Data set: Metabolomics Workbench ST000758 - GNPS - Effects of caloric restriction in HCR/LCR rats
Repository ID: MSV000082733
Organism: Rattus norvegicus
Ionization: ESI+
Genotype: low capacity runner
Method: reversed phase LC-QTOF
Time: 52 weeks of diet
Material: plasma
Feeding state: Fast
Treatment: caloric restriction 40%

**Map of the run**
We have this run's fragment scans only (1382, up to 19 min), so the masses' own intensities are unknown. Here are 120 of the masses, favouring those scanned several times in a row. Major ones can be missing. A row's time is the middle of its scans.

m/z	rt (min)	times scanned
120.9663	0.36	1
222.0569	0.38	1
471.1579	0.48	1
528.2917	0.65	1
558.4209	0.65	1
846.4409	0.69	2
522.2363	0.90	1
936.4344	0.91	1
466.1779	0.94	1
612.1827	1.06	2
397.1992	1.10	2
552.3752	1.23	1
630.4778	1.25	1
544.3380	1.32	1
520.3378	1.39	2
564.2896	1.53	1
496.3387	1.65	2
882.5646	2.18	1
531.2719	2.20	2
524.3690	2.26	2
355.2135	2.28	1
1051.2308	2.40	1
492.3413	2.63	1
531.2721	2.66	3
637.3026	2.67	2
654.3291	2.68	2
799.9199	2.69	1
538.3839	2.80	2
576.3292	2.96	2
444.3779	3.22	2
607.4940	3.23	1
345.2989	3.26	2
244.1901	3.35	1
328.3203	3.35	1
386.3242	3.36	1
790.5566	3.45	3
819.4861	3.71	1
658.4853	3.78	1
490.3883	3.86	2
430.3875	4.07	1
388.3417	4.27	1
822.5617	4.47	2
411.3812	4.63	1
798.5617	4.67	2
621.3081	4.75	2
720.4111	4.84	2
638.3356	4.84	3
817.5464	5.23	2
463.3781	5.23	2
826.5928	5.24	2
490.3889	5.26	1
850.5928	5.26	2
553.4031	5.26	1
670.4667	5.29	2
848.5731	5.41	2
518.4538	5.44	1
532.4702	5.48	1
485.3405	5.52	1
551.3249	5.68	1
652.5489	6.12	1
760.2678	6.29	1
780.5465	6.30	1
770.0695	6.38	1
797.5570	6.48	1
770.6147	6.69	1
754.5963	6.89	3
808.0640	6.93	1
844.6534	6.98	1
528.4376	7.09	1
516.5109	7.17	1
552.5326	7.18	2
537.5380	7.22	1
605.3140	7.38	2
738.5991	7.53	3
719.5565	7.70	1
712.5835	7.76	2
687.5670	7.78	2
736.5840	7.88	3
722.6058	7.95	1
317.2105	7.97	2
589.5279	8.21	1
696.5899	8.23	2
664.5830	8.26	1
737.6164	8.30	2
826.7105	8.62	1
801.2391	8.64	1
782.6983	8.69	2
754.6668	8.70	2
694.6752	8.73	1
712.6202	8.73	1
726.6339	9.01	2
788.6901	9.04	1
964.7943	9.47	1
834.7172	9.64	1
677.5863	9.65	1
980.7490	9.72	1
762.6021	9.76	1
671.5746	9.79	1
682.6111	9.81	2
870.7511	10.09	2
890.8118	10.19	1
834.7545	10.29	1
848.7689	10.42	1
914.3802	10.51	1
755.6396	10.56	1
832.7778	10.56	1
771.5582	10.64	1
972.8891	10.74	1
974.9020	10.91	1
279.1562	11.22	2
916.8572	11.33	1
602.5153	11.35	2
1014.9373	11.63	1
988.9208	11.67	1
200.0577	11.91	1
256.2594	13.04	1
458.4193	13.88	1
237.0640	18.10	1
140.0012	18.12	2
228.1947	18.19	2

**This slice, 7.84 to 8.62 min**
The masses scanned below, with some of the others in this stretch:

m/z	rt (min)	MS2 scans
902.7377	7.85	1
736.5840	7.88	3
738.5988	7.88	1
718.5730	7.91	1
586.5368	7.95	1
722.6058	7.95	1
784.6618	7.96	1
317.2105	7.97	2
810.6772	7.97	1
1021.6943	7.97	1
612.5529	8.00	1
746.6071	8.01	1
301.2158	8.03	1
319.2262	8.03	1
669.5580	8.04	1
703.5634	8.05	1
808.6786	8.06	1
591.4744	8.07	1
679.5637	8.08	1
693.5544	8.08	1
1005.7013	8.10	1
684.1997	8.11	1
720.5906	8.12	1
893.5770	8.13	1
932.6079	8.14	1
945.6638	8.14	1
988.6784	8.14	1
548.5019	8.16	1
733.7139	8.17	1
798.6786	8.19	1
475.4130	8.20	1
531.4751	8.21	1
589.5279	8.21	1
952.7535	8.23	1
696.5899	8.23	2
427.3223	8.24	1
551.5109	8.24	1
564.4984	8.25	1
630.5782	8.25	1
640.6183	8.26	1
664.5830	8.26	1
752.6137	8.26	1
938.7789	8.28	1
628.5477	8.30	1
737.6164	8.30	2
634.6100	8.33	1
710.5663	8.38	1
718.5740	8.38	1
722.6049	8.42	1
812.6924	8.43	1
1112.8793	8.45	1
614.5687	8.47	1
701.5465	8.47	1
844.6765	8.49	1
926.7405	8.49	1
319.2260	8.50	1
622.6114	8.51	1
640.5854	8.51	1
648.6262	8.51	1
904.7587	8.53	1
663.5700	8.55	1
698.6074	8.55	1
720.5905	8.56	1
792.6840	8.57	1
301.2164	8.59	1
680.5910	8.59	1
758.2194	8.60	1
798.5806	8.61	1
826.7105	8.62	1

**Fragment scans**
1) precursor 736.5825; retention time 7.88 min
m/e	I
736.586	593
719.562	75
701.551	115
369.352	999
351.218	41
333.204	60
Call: Ion C47H78NO5+, likely [M+NH4]+ of C47H74O5; structure open. Class: Steroids and steroid derivatives.
Assigned peaks: 333.204: C20H29O4+; 351.218: C20H31O5+; 369.352: C27H45+; 701.551: C47H73O4+; 719.562: C47H75O5+; 736.586: precursor

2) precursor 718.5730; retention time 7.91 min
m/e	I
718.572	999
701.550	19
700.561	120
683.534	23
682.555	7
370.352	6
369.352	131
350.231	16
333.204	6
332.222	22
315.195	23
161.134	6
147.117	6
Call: Tentative composition C47H76NO4+. Another ion of the same compound would help confirm this.
Assigned peaks: 147.117: C11H15+; 161.134: C12H17+; 315.195: C20H27O3+; 332.222: C20H30NO3+; 333.204: C20H29O4+; 350.231: C20H32NO4+; 369.352: C27H45+; 682.555: C47H72NO2+; 701.550: C47H73O4+; 718.572: precursor

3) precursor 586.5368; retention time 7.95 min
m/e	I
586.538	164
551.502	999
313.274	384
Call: Fragments are those of a diacylglycerol. Mass fits DG 16:0_16:0, C35H68O5, as [M+NH4]+. Branching and the place of the chain on the backbone are not determined.
Assigned peaks: 313.274: C19H37O3+; 551.502: C35H67O4+; 586.538: precursor

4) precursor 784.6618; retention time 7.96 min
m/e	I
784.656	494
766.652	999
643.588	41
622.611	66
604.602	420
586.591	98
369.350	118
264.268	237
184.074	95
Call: Ion C46H90NO8+, likely [M+H]+ of C46H89NO8; structure open. Class: Sphingolipids.
Assigned peaks: 264.268: C18H34N+; 369.350: C27H45+; 586.591: C40H76NO+; 604.602: C40H78NO2+; 622.611: C40H80NO3+; 643.588: C39H79O6+; 766.652: C46H88NO7+

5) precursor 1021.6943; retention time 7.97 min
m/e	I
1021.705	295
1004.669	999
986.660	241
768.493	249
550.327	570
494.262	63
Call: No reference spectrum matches. No confident formula. Mass differences fit NH3 to 1004.669, H2O + NH3 to 986.660.

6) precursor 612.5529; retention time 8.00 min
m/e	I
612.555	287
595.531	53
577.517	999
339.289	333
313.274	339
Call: DG 16:0_18:1, C37H70O5, [M+NH4]+; diacylglycerol by its class-specific fragments. Double-bond positions are not determined.
Assigned peaks: 313.274: C19H37O3+; 339.289: C21H39O3+; 577.517: C37H69O4+; 595.531: C37H71O5+; 612.555: precursor

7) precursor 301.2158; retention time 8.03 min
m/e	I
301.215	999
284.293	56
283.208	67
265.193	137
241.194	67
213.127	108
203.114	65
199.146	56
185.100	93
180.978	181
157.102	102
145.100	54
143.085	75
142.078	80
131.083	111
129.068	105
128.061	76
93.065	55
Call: Tentative composition C20H29O2+.

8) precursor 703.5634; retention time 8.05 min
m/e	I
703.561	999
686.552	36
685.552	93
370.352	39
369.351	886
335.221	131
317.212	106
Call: Ion formula C47H75O4+; adduct and structure open. Class: Steroids and steroid derivatives.
Assigned peaks: 317.212: C20H29O3+; 335.221: C20H31O4+; 369.351: C27H45+; 685.552: C47H73O3+; 703.561: precursor

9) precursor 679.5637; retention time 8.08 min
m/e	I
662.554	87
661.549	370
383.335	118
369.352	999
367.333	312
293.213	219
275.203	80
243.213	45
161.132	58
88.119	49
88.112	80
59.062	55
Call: Ion formula C45H75O4+; adduct and structure open. Another ion of the same compound would help confirm this.
Assigned peaks: 161.132: C12H17+; 243.213: C18H27+; 293.213: C18H29O3+; 369.352: C27H45+; 383.335: C27H43O+

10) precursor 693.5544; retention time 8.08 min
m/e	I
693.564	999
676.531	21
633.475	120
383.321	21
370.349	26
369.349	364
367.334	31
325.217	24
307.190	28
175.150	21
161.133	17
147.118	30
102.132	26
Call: Likely the lipid CE 20:5 (C47H74O2, [M+Na]+). This scan alone may not settle the call.
Assigned peaks: 147.118: C11H15+; 161.133: C12H17+; 175.150: C13H19+; 693.564: precursor

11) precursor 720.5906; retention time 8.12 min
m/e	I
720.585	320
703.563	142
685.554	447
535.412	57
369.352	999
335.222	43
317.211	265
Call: Tentatively CCCCCC(O)C=CC1C(=O)C=CC1CC=CCCCC(=O)OC1CCC2(C)C(=CCC3C2CCC2(C)C(C(C)CCCC(C)C)CCC32)C1 (C47H74O4, [M+NH4]+). Class: Steroids and steroid derivatives.
Structure candidates for C47H74O4 [M+NH4]+, most likely first: 60% CCCCCC(O)C=CC1C(=O)C=CC1CC=CCCCC(=O)OC1CCC2(C)C(=CCC3C2CCC2(C)C(C(C)CCCC(C)C)CCC32)C1; 40% none of these
Assigned peaks: 317.211: C20H29O3+; 335.222: C20H31O4+; 369.352: C27H45+; 535.412: C36H55O3+; 685.554: C47H73O3+; 703.563: C47H75O4+

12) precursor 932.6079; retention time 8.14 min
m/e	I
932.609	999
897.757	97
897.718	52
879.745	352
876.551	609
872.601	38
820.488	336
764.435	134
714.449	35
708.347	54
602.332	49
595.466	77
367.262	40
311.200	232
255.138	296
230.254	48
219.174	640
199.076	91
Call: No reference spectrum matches. No confident formula. Mass differences fit C4H8 to 876.551.

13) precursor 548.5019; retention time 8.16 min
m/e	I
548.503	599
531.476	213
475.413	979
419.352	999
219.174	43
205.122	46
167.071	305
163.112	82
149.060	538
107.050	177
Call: Ion formula C35H66NO3+; adduct and structure open. Class: Fatty Acyls.
Assigned peaks: 107.050: C7H7O+; 149.060: C9H9O2+; 163.112: C11H15O+; 167.071: C9H11O3+; 205.122: C13H17O2+; 219.174: C15H23O+; 419.352: C27H47O3+; 475.413: C31H55O3+; 531.476: C35H63O3+; 548.503: precursor

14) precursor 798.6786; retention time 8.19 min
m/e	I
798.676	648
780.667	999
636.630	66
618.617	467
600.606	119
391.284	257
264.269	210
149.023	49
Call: Best formula C47H91NO8 as [M+H]+; not identified further.
Assigned peaks: 149.023: C8H5O3+; 264.269: C18H34N+; 391.284: C24H39O4+; 600.606: C41H78NO+; 618.617: C41H80NO2+; 636.630: C41H82NO3+; 780.667: C47H90NO7+; 798.676: precursor

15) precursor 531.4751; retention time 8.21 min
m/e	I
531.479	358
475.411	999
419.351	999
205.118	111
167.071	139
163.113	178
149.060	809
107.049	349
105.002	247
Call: Likely Irganox 1076, CCCCCCCCCCCCCCCCCCOC(=O)CCc1cc(C(C)(C)C)c(O)c(C(C)(C)C)c1 or a close isomer (C35H62O3, [M+H]+). Class: Fatty Acyls.
Assigned peaks: 107.049: C7H7O+; 149.060: C9H9O2+; 163.113: C11H15O+; 167.071: C9H11O3+; 419.351: C27H47O3+; 531.479: precursor

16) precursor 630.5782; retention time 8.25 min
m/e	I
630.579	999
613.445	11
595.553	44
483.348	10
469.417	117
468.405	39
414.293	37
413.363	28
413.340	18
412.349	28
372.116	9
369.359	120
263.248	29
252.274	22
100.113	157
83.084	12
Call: Ion formula C39H77NNaO3+; adduct and structure open. Another ion of the same compound would help confirm this.

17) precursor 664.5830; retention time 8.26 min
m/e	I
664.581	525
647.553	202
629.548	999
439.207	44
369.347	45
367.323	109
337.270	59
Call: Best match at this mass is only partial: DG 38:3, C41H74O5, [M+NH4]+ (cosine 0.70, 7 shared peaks). Formula candidates: C39H79NNaO5+ 0.10. Mass differences fit H2O + NH3 to 629.548.

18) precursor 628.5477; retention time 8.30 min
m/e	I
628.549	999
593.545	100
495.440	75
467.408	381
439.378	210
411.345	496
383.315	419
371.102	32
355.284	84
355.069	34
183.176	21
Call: Lipid: TG 34:0 (C37H70O6, [M+NH4]+).
Assigned peaks: 183.176: C12H23O+; 355.284: C21H39O4+; 383.315: C23H43O4+; 411.345: C25H47O4+; 439.378: C27H51O4+; 467.408: C29H55O4+; 495.440: C31H59O4+; 628.549: precursor

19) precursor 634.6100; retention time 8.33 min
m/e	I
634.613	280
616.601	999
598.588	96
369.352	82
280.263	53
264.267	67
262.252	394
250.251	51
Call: Ion C41H80NO3+, likely [M+H]+ of C41H79NO3; structure open.
Assigned peaks: 262.252: C18H32N+; 264.267: C18H34N+; 280.263: C18H34NO+; 616.601: C41H78NO2+; 634.613: precursor

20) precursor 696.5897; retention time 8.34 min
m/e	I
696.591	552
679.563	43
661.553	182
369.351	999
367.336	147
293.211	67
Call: Ion C45H78NO4+, likely [M+NH4]+ of C45H74O4; structure open. Class: Steroids and steroid derivatives.
Assigned peaks: 293.211: C18H29O3+; 367.336: C27H43+; 369.351: C27H45+; 661.553: C45H73O3+; 679.563: C45H75O4+; 696.591: precursor

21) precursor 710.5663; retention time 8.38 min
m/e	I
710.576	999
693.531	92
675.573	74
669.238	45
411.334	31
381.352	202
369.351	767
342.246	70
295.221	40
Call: Tentative composition C45H76NO5+.
Assigned peaks: 342.246: C22H32NO2+; 369.351: C27H45+; 381.352: C28H45+; 710.576: precursor

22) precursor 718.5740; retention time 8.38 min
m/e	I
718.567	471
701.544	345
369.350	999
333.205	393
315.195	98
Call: Ion C47H76NO4+, likely [M+NH4]+ of C47H72O4; structure open. Class: Steroids and steroid derivatives.
Structure candidates for C47H72O4 [M+NH4]+, most likely first: 15% CCCCC1CCC(c2ccc(OC(=O)CCC(=O)OC3CCC4(C)C(=CCC5C4CCC4(C)C(C(C)CCCC(C)C)CCC54)C3)cc2)CC1; 5% CC(C)CCCC(C)C1CCC2C3CC=C4CC(OC(=O)CCCC=CCC5C=CC(=O)C5=CC=CCCCCCO)CCC4(C)C3CCC12C (in silico); 80% none of these
Assigned peaks: 315.195: C20H27O3+; 333.205: C20H29O4+; 369.350: C27H45+

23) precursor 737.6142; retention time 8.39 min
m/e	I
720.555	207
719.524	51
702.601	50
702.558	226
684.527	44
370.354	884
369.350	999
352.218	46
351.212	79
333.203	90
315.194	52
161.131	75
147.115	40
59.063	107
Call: Tentative composition C47H81N2O4+. Another ion of the same compound would help confirm this.
Assigned peaks: 315.194: C20H27O3+; 351.212: C27H27+

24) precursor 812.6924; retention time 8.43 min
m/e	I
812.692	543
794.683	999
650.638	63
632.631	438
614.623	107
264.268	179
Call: Ion C48H94NO8+, likely [M+H]+ of C48H93NO8; structure open. Class: Sphingolipids.
Assigned peaks: 264.268: C18H34N+; 614.623: C42H80NO+; 632.631: C42H82NO2+; 794.683: C48H92NO7+; 812.692: precursor

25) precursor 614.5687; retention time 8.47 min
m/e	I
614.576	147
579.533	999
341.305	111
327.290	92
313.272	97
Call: Tentative composition C37H76NO5+.
Assigned peaks: 327.290: C20H39O3+; 341.305: C21H41O3+; 579.533: C37H71O4+; 614.576: precursor

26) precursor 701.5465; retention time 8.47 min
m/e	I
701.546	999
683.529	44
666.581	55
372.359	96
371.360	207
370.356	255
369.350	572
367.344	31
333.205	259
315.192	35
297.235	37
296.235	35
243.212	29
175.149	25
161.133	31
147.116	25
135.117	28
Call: Tentative composition C47H73O4+.
Structure candidates for C47H72O4 [M+H]+, most likely first: 8% CCCCC1CCC(c2ccc(OC(=O)CCC(=O)OC3CCC4(C)C(=CCC5C4CCC4(C)C(C(C)CCCC(C)C)CCC54)C3)cc2)CC1; 7% CC(C)CCCC(C)C1CCC2C3CC=C4CC(OC(=O)CCCC=CCC5C=CC(=O)C5=CC=CCCCCCO)CCC4(C)C3CCC12C (in silico); 85% none of these
Assigned peaks: 135.117: C10H15+; 147.116: C11H15+; 161.133: C12H17+; 175.149: C13H19+; 243.212: C18H27+; 333.205: C20H29O4+; 369.350: C27H45+; 701.546: precursor

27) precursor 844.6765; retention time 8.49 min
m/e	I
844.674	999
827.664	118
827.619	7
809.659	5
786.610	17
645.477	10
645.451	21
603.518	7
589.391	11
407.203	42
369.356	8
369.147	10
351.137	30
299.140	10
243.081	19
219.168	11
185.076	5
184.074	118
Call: [M+H]+ of PC 40:1, C48H94NO8P (rule-based lipid annotation). Sum composition; the individual chains are not resolved.
Assigned peaks: 184.074: C5H15NO4P+; 299.140: C15H24O4P+; 589.391: C31H58O8P+; 645.451: C35H66O8P+; 844.674: precursor

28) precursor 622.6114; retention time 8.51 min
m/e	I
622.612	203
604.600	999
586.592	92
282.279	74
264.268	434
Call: The fragments point to ceramide: Cer 18:1;O2/22:0, C40H79NO3, [M+H]+.
Assigned peaks: 264.268: C18H34N+; 282.279: C18H36NO+; 586.592: C40H76NO+; 604.600: C40H78NO2+; 622.612: precursor

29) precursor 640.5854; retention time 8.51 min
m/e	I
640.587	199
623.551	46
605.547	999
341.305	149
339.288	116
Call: Ion C39H78NO5+, likely [M+NH4]+ of C39H74O5; structure open. Class: Glycerolipids.
Assigned peaks: 339.288: C21H39O3+; 341.305: C21H41O3+; 605.547: C39H73O4+; 640.587: precursor

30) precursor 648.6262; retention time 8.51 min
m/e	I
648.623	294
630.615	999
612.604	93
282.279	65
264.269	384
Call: Lipid: Cer 18:1;O2/24:1 (C42H81NO3, [M+H]+). Double-bond positions are not determined.
Assigned peaks: 264.269: C18H34N+; 282.279: C18H36NO+; 630.615: C42H80NO2+; 648.623: precursor

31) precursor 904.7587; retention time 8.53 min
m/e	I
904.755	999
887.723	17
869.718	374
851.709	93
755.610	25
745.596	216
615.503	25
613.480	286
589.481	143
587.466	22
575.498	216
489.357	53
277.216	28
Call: Ion C55H102NO8+, likely [M+NH4]+ of C55H98O8; structure open. Class: Glycerolipids.
Assigned peaks: 277.216: C18H29O2+; 587.466: C37H63O5+; 589.481: C37H65O5+; 615.503: C39H67O5+; 745.596: C46H81O7+; 851.709: C55H95O6+; 869.718: C55H97O7+; 904.755: precursor

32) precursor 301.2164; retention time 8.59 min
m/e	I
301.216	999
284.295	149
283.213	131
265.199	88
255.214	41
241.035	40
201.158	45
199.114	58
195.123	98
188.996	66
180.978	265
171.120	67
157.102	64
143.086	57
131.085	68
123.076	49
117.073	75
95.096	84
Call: Tentative composition C20H29O2+.

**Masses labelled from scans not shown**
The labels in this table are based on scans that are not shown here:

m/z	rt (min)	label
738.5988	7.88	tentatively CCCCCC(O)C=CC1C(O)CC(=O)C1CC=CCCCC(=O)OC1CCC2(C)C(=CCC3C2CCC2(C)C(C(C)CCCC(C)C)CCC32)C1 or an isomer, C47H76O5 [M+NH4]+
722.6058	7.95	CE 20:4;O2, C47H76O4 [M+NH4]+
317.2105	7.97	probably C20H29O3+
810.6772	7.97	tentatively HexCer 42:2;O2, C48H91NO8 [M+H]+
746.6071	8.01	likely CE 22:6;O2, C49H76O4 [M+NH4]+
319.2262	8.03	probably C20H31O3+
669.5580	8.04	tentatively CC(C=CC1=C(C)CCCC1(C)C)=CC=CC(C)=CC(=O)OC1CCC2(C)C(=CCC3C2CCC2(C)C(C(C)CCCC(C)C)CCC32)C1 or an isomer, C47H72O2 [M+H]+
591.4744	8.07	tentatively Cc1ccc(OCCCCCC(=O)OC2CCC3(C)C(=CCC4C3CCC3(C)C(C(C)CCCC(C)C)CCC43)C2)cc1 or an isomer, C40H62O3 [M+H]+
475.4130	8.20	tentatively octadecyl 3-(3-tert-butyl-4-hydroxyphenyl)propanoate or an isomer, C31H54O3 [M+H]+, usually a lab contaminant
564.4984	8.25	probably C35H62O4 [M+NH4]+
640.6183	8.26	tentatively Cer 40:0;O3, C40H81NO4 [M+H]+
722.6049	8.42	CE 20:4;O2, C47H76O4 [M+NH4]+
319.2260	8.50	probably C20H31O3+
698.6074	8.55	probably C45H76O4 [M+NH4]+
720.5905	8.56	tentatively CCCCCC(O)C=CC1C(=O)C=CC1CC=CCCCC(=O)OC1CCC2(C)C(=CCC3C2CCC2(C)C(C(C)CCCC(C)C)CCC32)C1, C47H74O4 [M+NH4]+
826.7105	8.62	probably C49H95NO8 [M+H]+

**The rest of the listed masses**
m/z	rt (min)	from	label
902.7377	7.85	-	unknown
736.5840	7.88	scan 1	probably C47H74O5 [M+NH4]+
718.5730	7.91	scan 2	tentatively C47H76NO4+
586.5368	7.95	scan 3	DG 16:0_16:0, C35H68O5 [M+NH4]+
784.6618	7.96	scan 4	probably C46H89NO8 [M+H]+
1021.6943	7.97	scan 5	unknown
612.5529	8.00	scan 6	DG 16:0_18:1, C37H70O5 [M+NH4]+
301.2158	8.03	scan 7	tentatively C20H29O2+
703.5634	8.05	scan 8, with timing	probably [M+H]+ of the molecule that gives 720.5906 (C47H74O4)
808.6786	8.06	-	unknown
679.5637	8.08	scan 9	probably C45H75O4+
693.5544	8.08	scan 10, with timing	likely CE 20:5, C47H74O2 [M+Na]+, though it may just be [M+H-2H2O]+ of the molecule that gives 746.6071 (likely CE 22:6;O2)
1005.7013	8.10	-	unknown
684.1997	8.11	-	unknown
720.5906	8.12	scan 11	tentatively CCCCCC(O)C=CC1C(=O)C=CC1CC=CCCCC(=O)OC1CCC2(C)C(=CCC3C2CCC2(C)C(C(C)CCCC(C)C)CCC32)C1, C47H74O4 [M+NH4]+
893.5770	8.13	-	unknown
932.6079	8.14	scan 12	unknown
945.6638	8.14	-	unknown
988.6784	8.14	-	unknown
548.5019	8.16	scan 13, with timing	probably [M+NH4]+ of the molecule that gives 531.4751 (likely Irganox 1076 or an isomer), usually a lab contaminant
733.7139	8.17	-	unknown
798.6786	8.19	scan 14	probably C47H91NO8 [M+H]+
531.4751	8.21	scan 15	likely Irganox 1076 or an isomer, C35H62O3 [M+H]+, usually a lab contaminant
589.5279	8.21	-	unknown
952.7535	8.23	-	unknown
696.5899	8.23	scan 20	probably C45H74O4 [M+NH4]+
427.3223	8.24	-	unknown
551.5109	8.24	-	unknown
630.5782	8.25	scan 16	probably C39H77NNaO3+
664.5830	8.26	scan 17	unknown
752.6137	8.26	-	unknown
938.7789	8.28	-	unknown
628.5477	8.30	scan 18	TG 34:0, C37H70O6 [M+NH4]+
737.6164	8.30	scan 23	tentatively C47H81N2O4+
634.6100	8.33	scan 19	probably C41H79NO3 [M+H]+
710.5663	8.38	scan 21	tentatively C45H76NO5+
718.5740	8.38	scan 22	probably C47H72O4 [M+NH4]+
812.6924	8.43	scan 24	probably C48H93NO8 [M+H]+
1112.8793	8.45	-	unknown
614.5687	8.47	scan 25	tentatively C37H76NO5+
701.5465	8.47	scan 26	tentatively C47H73O4+
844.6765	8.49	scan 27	PC 40:1, C48H94NO8P [M+H]+
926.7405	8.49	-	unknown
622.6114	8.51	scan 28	Cer 18:1;O2/22:0, C40H79NO3 [M+H]+
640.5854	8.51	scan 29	probably C39H74O5 [M+NH4]+
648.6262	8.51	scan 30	Cer 18:1;O2/24:1, C42H81NO3 [M+H]+
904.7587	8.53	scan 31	probably C55H98O8 [M+NH4]+
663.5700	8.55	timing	probably [M+H-H2O]+ of the molecule that gives 698.6074 (C45H76O4)
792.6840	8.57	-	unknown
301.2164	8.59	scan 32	tentatively C20H29O2+
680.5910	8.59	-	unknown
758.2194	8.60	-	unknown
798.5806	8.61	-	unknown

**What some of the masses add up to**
- At 8.12 min, 2 masses probably come from one molecule, tentatively CCCCCC(O)C=CC1C(=O)C=CC1CC=CCCCC(=O)OC1CCC2(C)C(=CCC3C2CCC2(C)C(C(C)CCCC(C)C)CCC32)C1 (C47H74O4): 720.5906 [M+NH4]+ and 703.5634 [M+H]+.
- At 8.21 min, 2 masses probably come from one molecule, likely Irganox 1076 or an isomer (C35H62O3), usually a lab contaminant: 531.4751 [M+H]+ and 548.5019 [M+NH4]+.
- At 8.55 min, 2 masses probably come from one molecule, C45H76O4: 698.6074 [M+NH4]+ and 663.5700 [M+H-H2O]+.